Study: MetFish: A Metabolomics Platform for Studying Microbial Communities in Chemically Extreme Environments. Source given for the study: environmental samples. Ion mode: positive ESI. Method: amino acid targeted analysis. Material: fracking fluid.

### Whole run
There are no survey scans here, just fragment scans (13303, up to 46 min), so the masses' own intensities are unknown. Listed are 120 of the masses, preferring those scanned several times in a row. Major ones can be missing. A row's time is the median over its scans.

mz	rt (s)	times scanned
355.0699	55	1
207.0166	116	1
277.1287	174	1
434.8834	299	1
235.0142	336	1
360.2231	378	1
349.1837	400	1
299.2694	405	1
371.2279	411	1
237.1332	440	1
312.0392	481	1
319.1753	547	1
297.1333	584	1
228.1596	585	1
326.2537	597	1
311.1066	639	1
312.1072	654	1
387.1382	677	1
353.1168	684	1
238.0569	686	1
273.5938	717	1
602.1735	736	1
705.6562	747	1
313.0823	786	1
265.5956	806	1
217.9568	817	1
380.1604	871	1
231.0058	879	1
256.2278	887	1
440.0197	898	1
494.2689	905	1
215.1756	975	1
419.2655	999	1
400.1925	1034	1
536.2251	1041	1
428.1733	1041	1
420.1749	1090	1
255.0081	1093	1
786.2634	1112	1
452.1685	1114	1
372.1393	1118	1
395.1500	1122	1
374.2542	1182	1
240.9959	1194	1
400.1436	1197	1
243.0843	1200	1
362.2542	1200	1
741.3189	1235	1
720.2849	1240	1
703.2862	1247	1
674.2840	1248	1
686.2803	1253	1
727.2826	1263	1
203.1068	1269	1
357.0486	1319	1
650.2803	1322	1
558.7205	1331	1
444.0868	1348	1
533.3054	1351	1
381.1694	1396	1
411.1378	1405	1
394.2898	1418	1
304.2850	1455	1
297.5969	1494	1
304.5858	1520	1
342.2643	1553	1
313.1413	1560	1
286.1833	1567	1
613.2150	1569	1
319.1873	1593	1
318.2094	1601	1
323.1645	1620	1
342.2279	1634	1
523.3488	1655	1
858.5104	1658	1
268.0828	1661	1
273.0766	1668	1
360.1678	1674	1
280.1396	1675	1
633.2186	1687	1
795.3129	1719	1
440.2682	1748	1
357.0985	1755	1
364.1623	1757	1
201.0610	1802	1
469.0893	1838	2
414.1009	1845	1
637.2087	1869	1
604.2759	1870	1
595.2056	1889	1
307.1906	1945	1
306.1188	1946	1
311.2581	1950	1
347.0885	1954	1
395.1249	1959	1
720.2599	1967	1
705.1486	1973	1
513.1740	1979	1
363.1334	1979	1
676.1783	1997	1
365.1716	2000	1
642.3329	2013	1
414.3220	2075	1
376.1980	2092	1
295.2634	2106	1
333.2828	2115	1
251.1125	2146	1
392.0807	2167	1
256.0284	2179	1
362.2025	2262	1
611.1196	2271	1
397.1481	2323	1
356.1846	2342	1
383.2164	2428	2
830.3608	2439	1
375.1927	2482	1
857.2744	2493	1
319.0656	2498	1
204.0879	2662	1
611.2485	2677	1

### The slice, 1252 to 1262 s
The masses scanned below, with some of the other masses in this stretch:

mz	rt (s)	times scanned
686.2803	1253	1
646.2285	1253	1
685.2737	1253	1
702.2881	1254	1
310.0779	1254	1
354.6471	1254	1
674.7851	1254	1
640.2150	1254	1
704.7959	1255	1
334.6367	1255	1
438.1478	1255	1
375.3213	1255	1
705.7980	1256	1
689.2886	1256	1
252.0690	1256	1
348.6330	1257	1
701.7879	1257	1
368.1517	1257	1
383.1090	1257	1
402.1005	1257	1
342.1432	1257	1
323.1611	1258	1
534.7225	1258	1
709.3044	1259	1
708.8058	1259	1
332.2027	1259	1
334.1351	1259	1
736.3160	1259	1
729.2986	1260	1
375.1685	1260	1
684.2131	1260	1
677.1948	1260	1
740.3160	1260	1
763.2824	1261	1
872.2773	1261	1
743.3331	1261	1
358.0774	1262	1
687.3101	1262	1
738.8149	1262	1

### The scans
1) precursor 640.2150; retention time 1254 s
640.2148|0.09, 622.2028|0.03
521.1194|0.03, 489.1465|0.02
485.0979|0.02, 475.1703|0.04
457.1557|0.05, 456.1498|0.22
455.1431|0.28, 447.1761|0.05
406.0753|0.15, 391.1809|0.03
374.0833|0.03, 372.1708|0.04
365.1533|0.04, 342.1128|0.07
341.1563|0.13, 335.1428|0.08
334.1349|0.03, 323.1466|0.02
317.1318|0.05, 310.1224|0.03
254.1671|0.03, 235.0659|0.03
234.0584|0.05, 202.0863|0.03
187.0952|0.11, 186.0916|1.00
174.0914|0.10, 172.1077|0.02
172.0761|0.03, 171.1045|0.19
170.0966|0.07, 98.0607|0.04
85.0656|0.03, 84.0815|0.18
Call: Small ions: 84.0815 C5H10N+. Possible markers: 84.0815 (lysine or pipecolate immonium). No formula scored well. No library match.

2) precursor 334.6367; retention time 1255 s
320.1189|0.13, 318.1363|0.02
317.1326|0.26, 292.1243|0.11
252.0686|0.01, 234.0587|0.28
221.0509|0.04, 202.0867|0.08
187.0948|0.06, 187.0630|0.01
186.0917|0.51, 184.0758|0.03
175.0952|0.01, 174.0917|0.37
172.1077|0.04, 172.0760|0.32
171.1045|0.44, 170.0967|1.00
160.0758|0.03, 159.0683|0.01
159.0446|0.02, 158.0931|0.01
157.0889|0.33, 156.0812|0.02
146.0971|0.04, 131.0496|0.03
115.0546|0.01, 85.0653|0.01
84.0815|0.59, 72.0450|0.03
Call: Small ions: 84.0815 C5H10N+. Possible markers: 84.0815 (lysine or pipecolate immonium). No formula scored well. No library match.

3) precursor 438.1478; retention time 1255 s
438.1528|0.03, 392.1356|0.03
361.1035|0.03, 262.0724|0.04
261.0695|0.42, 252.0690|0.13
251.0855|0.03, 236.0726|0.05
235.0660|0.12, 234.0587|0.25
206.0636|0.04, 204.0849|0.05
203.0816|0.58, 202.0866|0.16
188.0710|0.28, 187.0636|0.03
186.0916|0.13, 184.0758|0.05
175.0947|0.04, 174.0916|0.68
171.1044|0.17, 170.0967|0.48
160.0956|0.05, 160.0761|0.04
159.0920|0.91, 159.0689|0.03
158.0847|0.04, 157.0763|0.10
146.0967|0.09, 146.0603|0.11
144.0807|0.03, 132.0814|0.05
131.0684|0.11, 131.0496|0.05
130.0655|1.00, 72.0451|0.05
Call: [M+H]+ of C23H23N3O4S; best candidate, uncertain: CN(C)c1cccc2c(S(=O)(=O)NC(Cc3c[nH]c4ccccc34)C(=O)O)cccc12. Confidence 0.59. Likely class: Naphthalenes.
Annotated peaks: 72.0451 = C3H6NO+ | 130.0655 = C9H8N+ | 131.0496 = C9H7O+ | 132.0814 = C9H10N+ | 146.0603 = C9H8NO+ | 146.0967 = C10H12N+ | 157.0763 = C10H9N2+ | 159.0920 = C10H11N2+ | 160.0761 = C10H10NO+ | 186.0916 = C12H12NO+ | 188.0710 = C11H10NO2+ | 202.0866 = C12H12NO2+ | 203.0816 = C11H11N2O2+ | 234.0587 = C12H12NO2S+ | 236.0726 = C15H10NO2+ | 261.0695 = C13H13N2O2S+ (loss of C10H11NO2) | 438.1528 = C23H24N3O4S+ (precursor)
Possible structures for C23H23N3O4S [M+H]+ (probability): CN(C)c1cccc2c(S(=O)(=O)NC(Cc3c[nH]c4ccccc34)C(=O)O)cccc12 0.59 | something else 0.41

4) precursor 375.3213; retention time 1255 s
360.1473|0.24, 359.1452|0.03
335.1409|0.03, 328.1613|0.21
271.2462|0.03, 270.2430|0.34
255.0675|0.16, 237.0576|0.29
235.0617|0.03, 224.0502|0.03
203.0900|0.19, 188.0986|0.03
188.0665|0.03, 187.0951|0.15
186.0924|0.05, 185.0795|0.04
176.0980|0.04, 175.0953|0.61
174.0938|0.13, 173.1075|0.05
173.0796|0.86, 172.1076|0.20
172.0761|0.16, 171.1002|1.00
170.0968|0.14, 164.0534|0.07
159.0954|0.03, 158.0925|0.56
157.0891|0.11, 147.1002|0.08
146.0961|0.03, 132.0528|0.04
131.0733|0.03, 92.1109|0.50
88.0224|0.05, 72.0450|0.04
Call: Small ions: 173.1075 C11H13N2+. No formula scored well. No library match.

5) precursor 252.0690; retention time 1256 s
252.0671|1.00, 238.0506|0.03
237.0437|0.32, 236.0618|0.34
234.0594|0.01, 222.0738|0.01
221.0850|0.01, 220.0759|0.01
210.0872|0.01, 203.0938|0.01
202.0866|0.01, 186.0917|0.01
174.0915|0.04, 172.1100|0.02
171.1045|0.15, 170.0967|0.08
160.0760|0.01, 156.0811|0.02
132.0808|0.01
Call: Small ions: 156.0811 C11H10N+. No formula scored well. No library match.

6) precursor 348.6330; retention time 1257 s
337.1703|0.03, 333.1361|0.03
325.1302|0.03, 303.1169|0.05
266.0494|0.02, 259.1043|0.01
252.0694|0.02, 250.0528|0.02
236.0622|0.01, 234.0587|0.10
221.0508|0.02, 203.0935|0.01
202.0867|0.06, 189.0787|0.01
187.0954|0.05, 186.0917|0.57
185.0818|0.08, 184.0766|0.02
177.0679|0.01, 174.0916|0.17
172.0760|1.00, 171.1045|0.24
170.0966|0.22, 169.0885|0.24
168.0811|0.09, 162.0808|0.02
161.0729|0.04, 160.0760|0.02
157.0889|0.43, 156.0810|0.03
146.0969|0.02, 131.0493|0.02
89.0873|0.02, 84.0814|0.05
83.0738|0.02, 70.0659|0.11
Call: Small ions: 70.0659 C4H8N+. No formula scored well. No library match.

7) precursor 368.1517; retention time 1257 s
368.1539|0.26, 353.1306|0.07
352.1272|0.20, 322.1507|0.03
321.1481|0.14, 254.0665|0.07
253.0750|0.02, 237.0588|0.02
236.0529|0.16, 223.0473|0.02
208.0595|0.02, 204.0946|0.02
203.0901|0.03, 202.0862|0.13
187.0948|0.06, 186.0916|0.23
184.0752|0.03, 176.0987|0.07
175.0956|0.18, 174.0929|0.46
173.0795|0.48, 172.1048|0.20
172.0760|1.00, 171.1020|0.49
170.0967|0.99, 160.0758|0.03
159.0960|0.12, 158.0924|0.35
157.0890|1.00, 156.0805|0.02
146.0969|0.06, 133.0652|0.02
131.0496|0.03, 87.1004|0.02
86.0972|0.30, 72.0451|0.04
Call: Small ions: 146.0969 C10H12N+, 86.0972 C5H12N+. No formula scored well. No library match.

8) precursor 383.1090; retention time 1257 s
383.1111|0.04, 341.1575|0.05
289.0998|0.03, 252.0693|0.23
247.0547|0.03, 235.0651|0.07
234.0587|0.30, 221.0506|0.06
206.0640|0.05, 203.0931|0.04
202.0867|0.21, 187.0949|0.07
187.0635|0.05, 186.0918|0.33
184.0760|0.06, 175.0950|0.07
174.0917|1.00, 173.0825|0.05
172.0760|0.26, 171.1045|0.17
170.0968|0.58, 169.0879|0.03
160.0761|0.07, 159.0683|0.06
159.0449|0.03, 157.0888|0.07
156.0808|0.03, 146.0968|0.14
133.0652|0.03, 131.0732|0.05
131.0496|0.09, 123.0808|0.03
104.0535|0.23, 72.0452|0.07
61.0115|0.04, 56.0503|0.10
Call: [M+H]+ of C17H22N2O4S2; best candidate, uncertain: CSCCC(NS(=O)(=O)c1cccc2c(N(C)C)cccc12)C(=O)O. Confidence 0.58.
Annotated peaks: 56.0503 = C3H6N+ | 72.0452 = C3H6NO+ | 104.0535 = C4H10NS+ | 131.0496 = C9H7O+ | 146.0968 = C10H12N+ | 160.0761 = C10H10NO+ | 172.0760 = C11H10NO+ | 173.0825 = C8H13O4+ | 184.0760 = C12H10NO+ (loss of C5H13NO3S2) | 186.0918 = C12H12NO+ (loss of C5H11NO3S2) | 202.0867 = C12H12NO2+ (loss of C5H11NO2S2) | 206.0640 = C11H12NOS+ (loss of C6H11NO3S) | 234.0587 = C12H12NO2S+ (loss of C5H11NO2S) | 252.0693 = C12H14NO3S+ (loss of C5H9NOS) | 383.1111 = C17H23N2O4S2+ (precursor)
Possible structures for C17H22N2O4S2 [M+H]+ (probability): CSCCC(NS(=O)(=O)c1cccc2c(N(C)C)cccc12)C(=O)O 0.58 | something else 0.42

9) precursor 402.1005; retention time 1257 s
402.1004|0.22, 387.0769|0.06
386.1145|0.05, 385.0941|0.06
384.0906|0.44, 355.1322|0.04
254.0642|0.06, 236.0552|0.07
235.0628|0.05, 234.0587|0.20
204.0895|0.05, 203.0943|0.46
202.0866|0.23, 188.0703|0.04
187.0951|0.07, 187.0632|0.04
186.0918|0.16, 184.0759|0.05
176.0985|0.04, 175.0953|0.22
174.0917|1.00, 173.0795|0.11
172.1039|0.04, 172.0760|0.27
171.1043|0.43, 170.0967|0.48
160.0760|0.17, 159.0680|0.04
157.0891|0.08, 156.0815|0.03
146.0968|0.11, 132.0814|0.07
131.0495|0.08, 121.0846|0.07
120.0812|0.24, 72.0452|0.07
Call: Tentative composition C20H20NO6S+. Confidence 0.75.
Annotated peaks: 72.0452 = C3H6NO+ | 120.0812 = C8H10N+ | 131.0495 = C9H7O+ | 132.0814 = C9H10N+ | 146.0968 = C10H12N+ | 160.0760 = C10H10NO+ | 172.0760 = C11H10NO+ | 184.0759 = C12H10NO+ | 186.0918 = C12H12NO+ | 202.0866 = C12H12NO2+ | 203.0943 = C12H13NO2+• | 234.0587 = C12H12NO2S+ (loss of C8H8O4) | 254.0642 = C15H12NOS+ (loss of C5H8O5) | 384.0906 = C20H18NO5S+ (loss of H2O) | 402.1004 = C20H20NO6S+ (precursor)

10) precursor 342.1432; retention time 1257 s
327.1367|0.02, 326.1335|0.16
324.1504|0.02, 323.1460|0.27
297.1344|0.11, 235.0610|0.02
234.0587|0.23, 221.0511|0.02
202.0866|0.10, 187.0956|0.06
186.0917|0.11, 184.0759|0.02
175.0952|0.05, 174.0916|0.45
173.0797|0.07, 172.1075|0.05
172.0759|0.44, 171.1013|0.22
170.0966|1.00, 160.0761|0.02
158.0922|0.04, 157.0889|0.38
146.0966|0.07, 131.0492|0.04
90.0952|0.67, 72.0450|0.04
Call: Small ions: 146.0966 C10H12N+. No formula scored well. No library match.

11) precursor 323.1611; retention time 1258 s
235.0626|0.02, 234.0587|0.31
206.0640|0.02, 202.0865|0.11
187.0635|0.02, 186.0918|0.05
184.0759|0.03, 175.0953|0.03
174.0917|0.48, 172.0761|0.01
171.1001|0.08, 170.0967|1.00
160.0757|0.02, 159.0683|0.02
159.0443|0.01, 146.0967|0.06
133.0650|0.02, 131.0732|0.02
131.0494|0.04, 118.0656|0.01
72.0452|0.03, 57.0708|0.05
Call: Small ions: 146.0967 C10H12N+. No formula scored well. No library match.

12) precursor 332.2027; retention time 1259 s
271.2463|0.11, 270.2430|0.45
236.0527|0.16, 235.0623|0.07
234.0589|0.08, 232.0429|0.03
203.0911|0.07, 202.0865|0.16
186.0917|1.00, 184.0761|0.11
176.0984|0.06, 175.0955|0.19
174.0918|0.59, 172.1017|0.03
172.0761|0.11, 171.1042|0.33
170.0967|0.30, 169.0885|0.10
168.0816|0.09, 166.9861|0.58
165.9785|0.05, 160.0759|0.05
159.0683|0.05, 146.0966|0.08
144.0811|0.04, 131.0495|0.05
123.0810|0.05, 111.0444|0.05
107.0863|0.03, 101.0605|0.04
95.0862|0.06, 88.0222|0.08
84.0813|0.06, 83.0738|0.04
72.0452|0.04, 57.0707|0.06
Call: Small ions: 146.0966 C10H12N+, 95.0862 C7H11+, 84.0813 C5H10N+, 57.0707 C4H9+. No formula scored well. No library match.

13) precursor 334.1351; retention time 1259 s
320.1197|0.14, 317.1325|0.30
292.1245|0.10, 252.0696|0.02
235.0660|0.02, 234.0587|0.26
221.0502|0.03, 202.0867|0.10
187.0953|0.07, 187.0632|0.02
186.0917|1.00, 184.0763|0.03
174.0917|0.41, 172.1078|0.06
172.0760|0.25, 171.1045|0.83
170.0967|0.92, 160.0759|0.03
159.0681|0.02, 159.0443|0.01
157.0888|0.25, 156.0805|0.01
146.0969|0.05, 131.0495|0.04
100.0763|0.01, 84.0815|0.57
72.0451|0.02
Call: Probably not a sample metabolite as such: calcium adduct ion, CaC11H26N4O3S+. Confidence 0.66.

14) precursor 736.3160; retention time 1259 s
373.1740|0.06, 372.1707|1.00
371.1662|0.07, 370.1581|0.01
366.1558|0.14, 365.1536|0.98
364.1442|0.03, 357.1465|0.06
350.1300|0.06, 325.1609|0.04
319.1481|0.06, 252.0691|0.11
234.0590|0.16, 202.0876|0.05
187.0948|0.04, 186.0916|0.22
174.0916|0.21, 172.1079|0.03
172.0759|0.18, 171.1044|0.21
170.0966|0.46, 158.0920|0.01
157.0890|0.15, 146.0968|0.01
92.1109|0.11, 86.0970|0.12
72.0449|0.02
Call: Small ions: 86.0970 C5H12N+. No formula scored well. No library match.

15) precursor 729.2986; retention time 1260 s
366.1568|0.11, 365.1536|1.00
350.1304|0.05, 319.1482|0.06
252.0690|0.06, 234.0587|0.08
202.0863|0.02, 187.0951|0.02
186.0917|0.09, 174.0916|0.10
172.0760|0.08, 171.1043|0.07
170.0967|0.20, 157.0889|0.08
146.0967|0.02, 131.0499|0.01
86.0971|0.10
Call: C36H49N4O8S2+; most likely C18H24N2O4S as [2M+H]+. No structure assigned. Another ion of the same compound would help confirm this. Confidence 0.73.
Annotated peaks: 86.0971 = C5H12N+ | 172.0760 = C11H10NO+ | 186.0917 = C12H12NO+ | 234.0587 = C12H12NO2S+ | 319.1482 = C17H23N2O2S+ | 350.1304 = C23H16N3O+ | 365.1536 = C18H25N2O4S+

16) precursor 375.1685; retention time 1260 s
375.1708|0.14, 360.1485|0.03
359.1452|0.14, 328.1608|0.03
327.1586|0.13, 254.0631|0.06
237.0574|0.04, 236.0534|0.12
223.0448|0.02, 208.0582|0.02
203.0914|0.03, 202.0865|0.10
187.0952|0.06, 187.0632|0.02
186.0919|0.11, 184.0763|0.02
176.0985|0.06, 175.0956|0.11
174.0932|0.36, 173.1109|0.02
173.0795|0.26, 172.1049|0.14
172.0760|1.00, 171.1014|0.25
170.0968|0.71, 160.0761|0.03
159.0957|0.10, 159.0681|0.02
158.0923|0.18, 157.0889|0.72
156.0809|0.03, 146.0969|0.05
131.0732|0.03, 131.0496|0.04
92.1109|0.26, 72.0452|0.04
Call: Small ions: 146.0969 C10H12N+. No formula scored well. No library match.

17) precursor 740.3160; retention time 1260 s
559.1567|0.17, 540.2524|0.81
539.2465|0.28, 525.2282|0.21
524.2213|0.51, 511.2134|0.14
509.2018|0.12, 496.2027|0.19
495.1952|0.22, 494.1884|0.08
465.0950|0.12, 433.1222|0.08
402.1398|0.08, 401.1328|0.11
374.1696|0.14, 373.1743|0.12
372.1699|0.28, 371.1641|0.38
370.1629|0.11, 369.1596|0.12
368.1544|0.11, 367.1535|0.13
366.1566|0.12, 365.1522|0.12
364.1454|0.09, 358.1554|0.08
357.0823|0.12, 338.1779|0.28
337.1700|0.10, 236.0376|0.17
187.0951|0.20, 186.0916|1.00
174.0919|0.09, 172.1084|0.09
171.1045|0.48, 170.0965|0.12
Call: Formula candidates: C39H47N3NaO10+, score 0.31. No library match.

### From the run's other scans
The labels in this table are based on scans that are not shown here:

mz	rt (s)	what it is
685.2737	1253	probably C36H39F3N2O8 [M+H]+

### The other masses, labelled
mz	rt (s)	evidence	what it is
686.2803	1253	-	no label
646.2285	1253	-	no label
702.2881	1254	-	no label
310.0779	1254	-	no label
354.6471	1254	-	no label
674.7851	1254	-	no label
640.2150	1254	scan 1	no label
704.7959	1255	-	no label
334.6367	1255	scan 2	no label
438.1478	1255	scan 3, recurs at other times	tentatively CN(C)c1cccc2c(S(=O)(=O)NC(Cc3c[nH]c4ccccc34)C(=O)O)cccc12, C23H23N3O4S [M+H]+ (perhaps background, or a peak's tail)
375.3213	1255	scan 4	no label
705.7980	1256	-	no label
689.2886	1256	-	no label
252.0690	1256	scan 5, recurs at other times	no label (perhaps background, or a peak's tail)
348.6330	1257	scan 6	no label
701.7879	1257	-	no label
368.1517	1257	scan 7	no label
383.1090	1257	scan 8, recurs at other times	tentatively CSCCC(NS(=O)(=O)c1cccc2c(N(C)C)cccc12)C(=O)O, C17H22N2O4S2 [M+H]+ (perhaps background, or a peak's tail)
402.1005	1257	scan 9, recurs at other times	tentatively C20H20NO6S+ (perhaps background, or a peak's tail)
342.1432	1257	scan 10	no label
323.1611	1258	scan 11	no label
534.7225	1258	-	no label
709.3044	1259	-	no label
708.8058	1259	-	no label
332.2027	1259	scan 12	no label
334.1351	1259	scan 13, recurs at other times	probably a calcium adduct ion (perhaps background, or a peak's tail)
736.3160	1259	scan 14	no label
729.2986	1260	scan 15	probably C18H24N2O4S [2M+H]+
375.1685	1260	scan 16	no label
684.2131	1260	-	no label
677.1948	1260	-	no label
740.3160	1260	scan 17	no label
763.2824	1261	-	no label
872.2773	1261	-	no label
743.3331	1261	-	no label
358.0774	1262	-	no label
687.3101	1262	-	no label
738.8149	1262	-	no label